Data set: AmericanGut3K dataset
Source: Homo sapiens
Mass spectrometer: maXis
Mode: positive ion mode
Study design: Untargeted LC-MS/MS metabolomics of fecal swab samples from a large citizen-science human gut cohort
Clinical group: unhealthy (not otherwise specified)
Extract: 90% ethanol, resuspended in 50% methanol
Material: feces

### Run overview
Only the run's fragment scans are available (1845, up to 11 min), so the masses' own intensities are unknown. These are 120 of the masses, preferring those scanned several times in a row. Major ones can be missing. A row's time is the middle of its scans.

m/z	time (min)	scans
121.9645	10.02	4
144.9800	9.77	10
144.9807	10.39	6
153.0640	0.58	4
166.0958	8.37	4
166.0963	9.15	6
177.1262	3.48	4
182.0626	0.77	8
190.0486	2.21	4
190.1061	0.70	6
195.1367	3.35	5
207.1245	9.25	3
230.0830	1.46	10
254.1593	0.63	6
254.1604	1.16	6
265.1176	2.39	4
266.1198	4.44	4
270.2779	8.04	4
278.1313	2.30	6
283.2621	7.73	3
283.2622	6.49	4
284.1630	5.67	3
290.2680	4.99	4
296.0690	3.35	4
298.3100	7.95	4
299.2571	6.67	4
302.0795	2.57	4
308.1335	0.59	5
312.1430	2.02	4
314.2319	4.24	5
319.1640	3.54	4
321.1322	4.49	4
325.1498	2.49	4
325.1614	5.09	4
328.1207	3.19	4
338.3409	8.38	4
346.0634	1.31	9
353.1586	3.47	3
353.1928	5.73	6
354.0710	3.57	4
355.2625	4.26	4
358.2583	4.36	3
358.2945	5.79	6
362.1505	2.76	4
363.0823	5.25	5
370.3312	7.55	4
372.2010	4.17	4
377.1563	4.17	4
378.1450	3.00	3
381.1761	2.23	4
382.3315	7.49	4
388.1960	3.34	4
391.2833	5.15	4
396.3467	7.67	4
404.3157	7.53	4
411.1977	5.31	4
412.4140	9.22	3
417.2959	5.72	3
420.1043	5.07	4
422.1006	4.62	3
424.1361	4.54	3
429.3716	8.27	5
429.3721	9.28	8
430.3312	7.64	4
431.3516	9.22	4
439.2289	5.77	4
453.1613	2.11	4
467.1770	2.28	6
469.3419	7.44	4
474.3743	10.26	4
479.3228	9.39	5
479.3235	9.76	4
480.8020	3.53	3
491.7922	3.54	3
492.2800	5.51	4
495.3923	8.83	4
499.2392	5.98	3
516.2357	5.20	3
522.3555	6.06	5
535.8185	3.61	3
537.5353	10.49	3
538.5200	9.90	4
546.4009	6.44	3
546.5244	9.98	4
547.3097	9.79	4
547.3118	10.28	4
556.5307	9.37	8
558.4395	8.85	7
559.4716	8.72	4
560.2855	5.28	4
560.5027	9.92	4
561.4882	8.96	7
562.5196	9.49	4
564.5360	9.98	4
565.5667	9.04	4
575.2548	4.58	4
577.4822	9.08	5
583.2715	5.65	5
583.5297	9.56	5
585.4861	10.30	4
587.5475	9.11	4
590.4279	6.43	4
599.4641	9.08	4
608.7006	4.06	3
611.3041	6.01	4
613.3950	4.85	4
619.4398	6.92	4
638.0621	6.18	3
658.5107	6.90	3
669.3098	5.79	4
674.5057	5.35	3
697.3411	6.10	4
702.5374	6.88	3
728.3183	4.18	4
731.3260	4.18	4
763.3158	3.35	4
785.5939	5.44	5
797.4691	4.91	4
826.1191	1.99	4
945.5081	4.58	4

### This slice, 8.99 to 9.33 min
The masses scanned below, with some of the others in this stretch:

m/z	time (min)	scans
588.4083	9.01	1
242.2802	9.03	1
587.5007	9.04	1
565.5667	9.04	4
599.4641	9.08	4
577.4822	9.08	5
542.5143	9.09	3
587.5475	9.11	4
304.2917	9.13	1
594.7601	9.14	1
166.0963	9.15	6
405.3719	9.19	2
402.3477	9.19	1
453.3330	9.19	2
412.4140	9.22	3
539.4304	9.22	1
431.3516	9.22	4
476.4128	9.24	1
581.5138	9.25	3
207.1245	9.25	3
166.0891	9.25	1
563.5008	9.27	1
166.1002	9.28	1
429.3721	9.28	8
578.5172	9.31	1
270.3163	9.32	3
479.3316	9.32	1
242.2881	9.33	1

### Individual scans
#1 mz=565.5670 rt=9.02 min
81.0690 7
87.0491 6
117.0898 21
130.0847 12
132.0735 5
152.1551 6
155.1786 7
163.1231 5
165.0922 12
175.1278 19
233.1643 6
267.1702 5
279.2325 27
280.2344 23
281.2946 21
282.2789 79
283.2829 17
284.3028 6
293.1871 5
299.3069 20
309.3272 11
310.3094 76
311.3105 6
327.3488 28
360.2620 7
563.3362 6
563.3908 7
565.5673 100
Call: Tentatively N-[2-(hexadecanoylamino)ethyl]octadecanamide, CCCCCCCCCCCCCCCCCC(=O)NCCNC(=O)CCCCCCCCCCCCCCC or a related isomer (C36H72N2O2, [M+H]+). A better scan would help confirm this.
Assigned peaks:
- 565.5673: C36H73N2O2+ (precursor)
- 310.3094: C20H40NO+
- 282.2789: C18H36NO+
- 281.2946: C18H37N2+
- 163.1231: C10H15N2+
- 155.1786: C11H23+
- 130.0847: C6H12NO2+
- 117.0898: C6H13O2+
- 81.0690: C6H9+

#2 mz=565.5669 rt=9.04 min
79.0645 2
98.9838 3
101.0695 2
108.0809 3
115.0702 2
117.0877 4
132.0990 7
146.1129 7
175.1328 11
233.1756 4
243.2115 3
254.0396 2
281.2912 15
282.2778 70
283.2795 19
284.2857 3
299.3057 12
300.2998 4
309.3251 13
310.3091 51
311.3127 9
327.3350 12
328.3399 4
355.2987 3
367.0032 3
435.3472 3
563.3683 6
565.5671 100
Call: Tentatively N-[2-(hexadecanoylamino)ethyl]octadecanamide, CCCCCCCCCCCCCCCCCC(=O)NCCNC(=O)CCCCCCCCCCCCCCC or a related isomer (C36H72N2O2, [M+H]+). A better scan would help confirm this.
Assigned peaks:
- 565.5671: C36H73N2O2+ (precursor)
- 327.3350: C20H43N2O+
- 310.3091: C20H40NO+
- 309.3251: C20H41N2+
- 299.3057: C18H39N2O+
- 282.2778: C18H36NO+
- 281.2912: C18H37N2+
- 108.0809: C7H10N+

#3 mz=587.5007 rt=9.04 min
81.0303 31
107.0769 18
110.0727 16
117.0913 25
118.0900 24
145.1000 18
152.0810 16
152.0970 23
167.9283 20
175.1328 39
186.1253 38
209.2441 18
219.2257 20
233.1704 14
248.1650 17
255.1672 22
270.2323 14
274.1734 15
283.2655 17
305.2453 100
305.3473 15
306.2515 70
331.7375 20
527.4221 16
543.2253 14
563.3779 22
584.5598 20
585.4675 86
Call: Tentative composition C36H68NaO4+. This ion alone may not settle the call.
Assigned peaks:
- 233.1704: C12H25O4+
- 175.1328: C9H19O3+
- 145.1000: C11H13+
- 117.0913: C6H13O2+
- 81.0303: C3H6NaO+

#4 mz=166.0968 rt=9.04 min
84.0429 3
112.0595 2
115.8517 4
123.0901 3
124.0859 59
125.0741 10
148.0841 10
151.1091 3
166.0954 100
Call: Ion C8H12N3O+, likely [M+H]+ of C8H11N3O; structure open. Class: Organonitrogen compounds.
Possible structures for C8H11N3O [M+H]+ (probability):
- 0.05 N-(4,6-dimethylpyrimidin-2-yl)acetamide, CC(=O)Nc1nc(C)cc(C)n1
- 0.05 N-(2,5-dimethylpyrimidin-4-yl)acetamide, CC(=O)Nc1nc(C)ncc1C (in silico)
- 0.90 other
Assigned peaks:
- 166.0954: C8H12N3O+ (precursor)
- 148.0841: C8H10N3+ (loss of H2O)
- 124.0859: C6H10N3+ (loss of C2H2O)
- 123.0901: C7H11N2+ (loss of HNCO)
- 84.0429: C4H6NO+ (loss of C4H6N2)

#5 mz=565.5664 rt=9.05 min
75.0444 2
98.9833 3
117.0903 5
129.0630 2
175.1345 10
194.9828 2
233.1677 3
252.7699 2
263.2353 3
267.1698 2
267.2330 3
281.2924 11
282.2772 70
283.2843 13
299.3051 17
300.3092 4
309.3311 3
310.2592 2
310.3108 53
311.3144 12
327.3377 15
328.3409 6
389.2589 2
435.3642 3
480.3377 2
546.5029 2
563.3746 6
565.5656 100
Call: Tentatively N-[2-(hexadecanoylamino)ethyl]octadecanamide, CCCCCCCCCCCCCCCCCC(=O)NCCNC(=O)CCCCCCCCCCCCCCC or a related isomer (C36H72N2O2, [M+H]+).
Assigned peaks:
- 565.5656: C36H73N2O2+ (precursor)
- 310.3108: C20H40NO+
- 299.3051: C18H39N2O+
- 282.2772: C18H36NO+
- 281.2924: C18H37N2+
- 263.2353: C18H31O+
- 117.0903: C6H13O2+

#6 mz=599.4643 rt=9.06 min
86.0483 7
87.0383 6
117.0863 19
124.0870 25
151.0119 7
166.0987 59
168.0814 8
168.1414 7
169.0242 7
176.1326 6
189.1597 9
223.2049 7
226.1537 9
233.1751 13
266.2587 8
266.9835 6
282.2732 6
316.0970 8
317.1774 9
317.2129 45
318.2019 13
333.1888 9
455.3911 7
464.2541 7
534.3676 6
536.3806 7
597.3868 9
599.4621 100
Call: Tentative composition C36H64NaO5+. This ion alone may not settle the call.

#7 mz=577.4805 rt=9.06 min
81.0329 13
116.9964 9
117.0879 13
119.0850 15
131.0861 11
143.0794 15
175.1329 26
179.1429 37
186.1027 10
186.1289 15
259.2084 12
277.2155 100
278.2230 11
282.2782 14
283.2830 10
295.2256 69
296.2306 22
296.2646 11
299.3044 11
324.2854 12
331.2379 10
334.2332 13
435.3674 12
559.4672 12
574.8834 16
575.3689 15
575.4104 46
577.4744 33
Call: Tentative composition C36H65O5+.
Assigned peaks:
- 577.4744: C36H65O5+ (precursor)
- 559.4672: C36H63O4+ (loss of H2O)
- 295.2256: C18H31O3+
- 277.2155: C18H29O2+
- 179.1429: C12H19O+
- 175.1329: C9H19O3+
- 119.0850: C9H11+
- 81.0329: C5H5O+

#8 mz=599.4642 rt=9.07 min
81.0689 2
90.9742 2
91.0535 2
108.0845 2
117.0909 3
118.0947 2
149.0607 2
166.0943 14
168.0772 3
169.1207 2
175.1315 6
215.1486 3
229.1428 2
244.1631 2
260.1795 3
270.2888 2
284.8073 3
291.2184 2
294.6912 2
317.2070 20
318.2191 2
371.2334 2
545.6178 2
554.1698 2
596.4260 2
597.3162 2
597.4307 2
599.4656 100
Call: Tentative composition C36H64NaO5+. This ion alone may not settle the call.
Assigned peaks:
- 599.4656: C36H64NaO5+ (precursor)
- 229.1428: C12H21O4+
- 175.1315: C9H19O3+
- 169.1207: C10H17O2+
- 117.0909: C6H13O2+
- 91.0535: C7H7+
- 81.0689: C6H9+

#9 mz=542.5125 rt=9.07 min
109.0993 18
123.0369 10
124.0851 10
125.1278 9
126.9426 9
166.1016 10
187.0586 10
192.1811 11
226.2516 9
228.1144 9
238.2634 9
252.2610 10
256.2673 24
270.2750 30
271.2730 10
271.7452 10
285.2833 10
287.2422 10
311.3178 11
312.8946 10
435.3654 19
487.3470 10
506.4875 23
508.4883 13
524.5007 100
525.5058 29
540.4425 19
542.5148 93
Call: Tentative composition C33H68NO4+.

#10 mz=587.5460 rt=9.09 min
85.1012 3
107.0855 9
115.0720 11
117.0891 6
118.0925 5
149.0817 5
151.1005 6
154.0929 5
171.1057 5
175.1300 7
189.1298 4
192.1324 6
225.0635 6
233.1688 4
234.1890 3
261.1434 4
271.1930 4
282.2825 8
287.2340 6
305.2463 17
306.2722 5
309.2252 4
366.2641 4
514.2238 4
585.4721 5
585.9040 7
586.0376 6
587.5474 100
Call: Elutes with scan 1, and together they fit one molecule, C36H72N2O2, as [M+H]+ there and [M+Na]+ here. That would make the ion C36H72N2NaO2+.

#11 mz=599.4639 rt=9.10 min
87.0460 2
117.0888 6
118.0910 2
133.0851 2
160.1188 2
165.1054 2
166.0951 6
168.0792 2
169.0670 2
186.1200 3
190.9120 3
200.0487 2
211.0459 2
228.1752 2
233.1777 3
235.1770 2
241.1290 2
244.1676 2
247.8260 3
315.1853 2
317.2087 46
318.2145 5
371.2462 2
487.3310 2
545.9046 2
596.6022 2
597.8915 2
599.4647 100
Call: Tentative composition C36H64NaO5+. This ion alone may not settle the call.
Assigned peaks:
- 599.4647: C36H64NaO5+ (precursor)
- 487.3310: C28H48NaO5+
- 117.0888: C6H13O2+

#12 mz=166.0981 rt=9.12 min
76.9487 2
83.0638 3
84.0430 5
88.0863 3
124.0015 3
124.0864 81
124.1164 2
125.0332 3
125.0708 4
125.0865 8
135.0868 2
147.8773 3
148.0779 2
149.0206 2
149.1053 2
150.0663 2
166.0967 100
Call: Ion C8H12N3O+, likely [M+H]+ of C8H11N3O; structure open. Class: Organonitrogen compounds. A better scan would help confirm this.
Assigned peaks:
- 166.0967: C8H12N3O+ (precursor)
- 125.0708: C6H9N2O+ (loss of C2H3N)
- 124.0864: C6H10N3+ (loss of C2H2O)
- 84.0430: C4H6NO+ (loss of C4H6N2)

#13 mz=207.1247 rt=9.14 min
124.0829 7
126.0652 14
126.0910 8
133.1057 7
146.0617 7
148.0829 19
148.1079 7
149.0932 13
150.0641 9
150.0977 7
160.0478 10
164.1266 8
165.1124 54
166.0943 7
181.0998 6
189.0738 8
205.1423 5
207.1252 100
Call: Losses from the precursor: C2H2O to 165.1124.

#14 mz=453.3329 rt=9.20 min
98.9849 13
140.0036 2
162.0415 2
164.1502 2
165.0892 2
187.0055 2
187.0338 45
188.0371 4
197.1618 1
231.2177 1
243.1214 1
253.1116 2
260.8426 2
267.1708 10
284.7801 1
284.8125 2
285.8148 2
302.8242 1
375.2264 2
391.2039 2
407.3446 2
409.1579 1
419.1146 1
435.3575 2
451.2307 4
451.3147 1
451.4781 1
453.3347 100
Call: Tentative composition C30H45O3+. A better scan would help confirm this.

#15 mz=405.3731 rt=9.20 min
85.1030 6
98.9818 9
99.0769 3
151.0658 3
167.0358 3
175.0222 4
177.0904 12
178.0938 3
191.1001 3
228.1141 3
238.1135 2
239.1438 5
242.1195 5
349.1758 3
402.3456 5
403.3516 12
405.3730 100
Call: Tentative composition C27H49O2+. A better scan would help confirm this.

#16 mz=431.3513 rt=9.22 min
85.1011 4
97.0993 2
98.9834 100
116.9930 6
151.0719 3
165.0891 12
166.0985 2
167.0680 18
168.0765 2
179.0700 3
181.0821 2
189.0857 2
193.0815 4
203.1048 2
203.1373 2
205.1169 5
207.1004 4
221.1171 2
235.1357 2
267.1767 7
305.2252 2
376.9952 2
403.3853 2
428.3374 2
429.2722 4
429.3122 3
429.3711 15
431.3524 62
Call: Tentative composition C28H47O3+. A better scan would help confirm this. Much of the strong signal is not assigned to this ion.

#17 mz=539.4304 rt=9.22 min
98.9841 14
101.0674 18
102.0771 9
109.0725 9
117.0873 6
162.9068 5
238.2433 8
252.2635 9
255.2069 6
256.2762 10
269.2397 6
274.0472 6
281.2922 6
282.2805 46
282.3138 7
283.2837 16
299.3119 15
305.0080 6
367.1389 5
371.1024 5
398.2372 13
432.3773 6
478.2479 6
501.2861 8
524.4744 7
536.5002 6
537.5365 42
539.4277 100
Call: Tentative composition C30H60NaO6+. This ion alone may not settle the call. Much of the strong signal is not assigned to this ion.

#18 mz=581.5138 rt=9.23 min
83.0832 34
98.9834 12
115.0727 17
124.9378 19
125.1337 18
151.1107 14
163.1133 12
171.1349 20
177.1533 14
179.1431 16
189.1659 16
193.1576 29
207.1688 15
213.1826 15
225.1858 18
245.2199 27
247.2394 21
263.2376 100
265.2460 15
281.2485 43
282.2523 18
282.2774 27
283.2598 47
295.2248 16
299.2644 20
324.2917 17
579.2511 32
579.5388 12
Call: Tentative composition C36H69O5+.

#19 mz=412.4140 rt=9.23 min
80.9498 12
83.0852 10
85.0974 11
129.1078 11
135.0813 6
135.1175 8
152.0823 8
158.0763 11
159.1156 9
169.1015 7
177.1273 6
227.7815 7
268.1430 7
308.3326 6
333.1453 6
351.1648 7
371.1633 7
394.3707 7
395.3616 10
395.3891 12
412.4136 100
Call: Tentative composition C26H54NO2+. A better scan would help confirm this.

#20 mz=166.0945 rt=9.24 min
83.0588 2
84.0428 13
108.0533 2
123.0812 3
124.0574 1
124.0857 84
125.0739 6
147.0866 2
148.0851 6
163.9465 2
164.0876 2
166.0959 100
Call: Ion C8H12N3O+, likely [M+H]+ of C8H11N3O; structure open.
Possible structures for C8H11N3O [M+H]+ (probability):
- 0.08 CC(=O)Nc1ccc(C)c(N)n1 (in silico)
- 0.04 CC(=O)Nc1cc(C)cc(N)n1 (in silico)
- 0.03 CC(=O)Nc1nc(N)ccc1C (in silico)
- 0.85 other
Assigned peaks:
- 166.0959: C8H12N3O+ (precursor)
- 148.0851: C8H10N3+ (loss of H2O)
- 124.0857: C6H10N3+ (loss of C2H2O)
- 84.0428: C4H6NO+ (loss of C4H6N2)

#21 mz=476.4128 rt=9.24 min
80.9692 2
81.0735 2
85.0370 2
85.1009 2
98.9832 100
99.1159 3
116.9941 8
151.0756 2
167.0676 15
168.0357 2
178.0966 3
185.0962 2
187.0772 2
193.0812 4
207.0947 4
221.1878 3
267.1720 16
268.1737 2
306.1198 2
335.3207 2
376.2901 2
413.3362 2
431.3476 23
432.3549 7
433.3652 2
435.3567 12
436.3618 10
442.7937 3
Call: Tentative composition C30H54NO3+. A better scan would help confirm this. Much of the strong signal is not assigned to this ion.

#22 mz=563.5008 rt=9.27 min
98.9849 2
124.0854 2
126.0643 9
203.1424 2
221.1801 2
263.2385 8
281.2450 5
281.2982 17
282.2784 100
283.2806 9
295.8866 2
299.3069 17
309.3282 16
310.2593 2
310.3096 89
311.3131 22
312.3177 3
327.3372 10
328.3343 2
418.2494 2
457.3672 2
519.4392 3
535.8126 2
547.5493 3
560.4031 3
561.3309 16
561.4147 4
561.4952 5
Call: Tentative composition C36H67O4+. This ion alone may not settle the call. Much of the strong signal is not assigned to this ion.

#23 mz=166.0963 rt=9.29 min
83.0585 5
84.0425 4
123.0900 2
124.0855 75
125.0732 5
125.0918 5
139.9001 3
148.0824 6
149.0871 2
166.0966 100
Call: Ion C8H12N3O+, likely [M+H]+ of C8H11N3O; structure open. Class: Organonitrogen compounds.
Possible structures for C8H11N3O [M+H]+ (probability):
- 0.05 N-(4,6-dimethylpyrimidin-2-yl)acetamide, CC(=O)Nc1nc(C)cc(C)n1
- 0.05 N-(2,5-dimethylpyrimidin-4-yl)acetamide, CC(=O)Nc1nc(C)ncc1C (in silico)
- 0.90 other
Assigned peaks:
- 166.0966: C8H12N3O+ (precursor)
- 124.0855: C6H10N3+ (loss of C2H2O)
- 84.0425: C4H6NO+ (loss of C4H6N2)
- 83.0585: C4H7N2+ (loss of C4H5NO)

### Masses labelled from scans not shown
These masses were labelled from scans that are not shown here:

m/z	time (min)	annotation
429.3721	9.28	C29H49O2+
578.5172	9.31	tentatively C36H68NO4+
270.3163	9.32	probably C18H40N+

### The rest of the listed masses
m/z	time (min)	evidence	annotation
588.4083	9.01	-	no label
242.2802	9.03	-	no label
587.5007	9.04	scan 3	tentatively C36H68NaO4+
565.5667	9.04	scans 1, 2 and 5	tentatively N-[2-(hexadecanoylamino)ethyl]octadecanamide or an isomer, C36H72N2O2 [M+H]+, usually a lab contaminant
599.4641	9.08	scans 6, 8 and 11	tentatively C36H64NaO5+
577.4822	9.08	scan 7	tentatively C36H65O5+
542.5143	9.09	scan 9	tentatively C33H68NO4+
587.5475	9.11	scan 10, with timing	probably [M+Na]+ of the molecule that gives 565.5667 (tentatively N-[2-(hexadecanoylamino)ethyl]octadecanamide or an isomer), usually a lab contaminant
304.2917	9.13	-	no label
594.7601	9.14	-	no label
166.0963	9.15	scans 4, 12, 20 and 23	probably C8H11N3O [M+H]+
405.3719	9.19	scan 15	tentatively C27H49O2+
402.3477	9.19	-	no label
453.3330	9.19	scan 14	tentatively C30H45O3+
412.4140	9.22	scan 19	tentatively C26H54NO2+
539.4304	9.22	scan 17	tentatively C30H60NaO6+ (the spectrum may be mixed)
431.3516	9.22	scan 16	tentatively C28H47O3+ (the spectrum may be mixed)
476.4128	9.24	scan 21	tentatively C30H54NO3+ (the spectrum may be mixed)
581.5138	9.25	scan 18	tentatively C36H69O5+
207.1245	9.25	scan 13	no label
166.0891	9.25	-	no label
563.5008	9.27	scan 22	tentatively C36H67O4+ (the spectrum may be mixed)
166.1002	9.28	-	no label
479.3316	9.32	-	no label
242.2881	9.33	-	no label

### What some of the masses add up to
- At 9.04 min, 2 masses probably come from one molecule, tentatively N-[2-(hexadecanoylamino)ethyl]octadecanamide or an isomer (C36H72N2O2), usually a lab contaminant: 565.5667 [M+H]+ and 587.5475 [M+Na]+.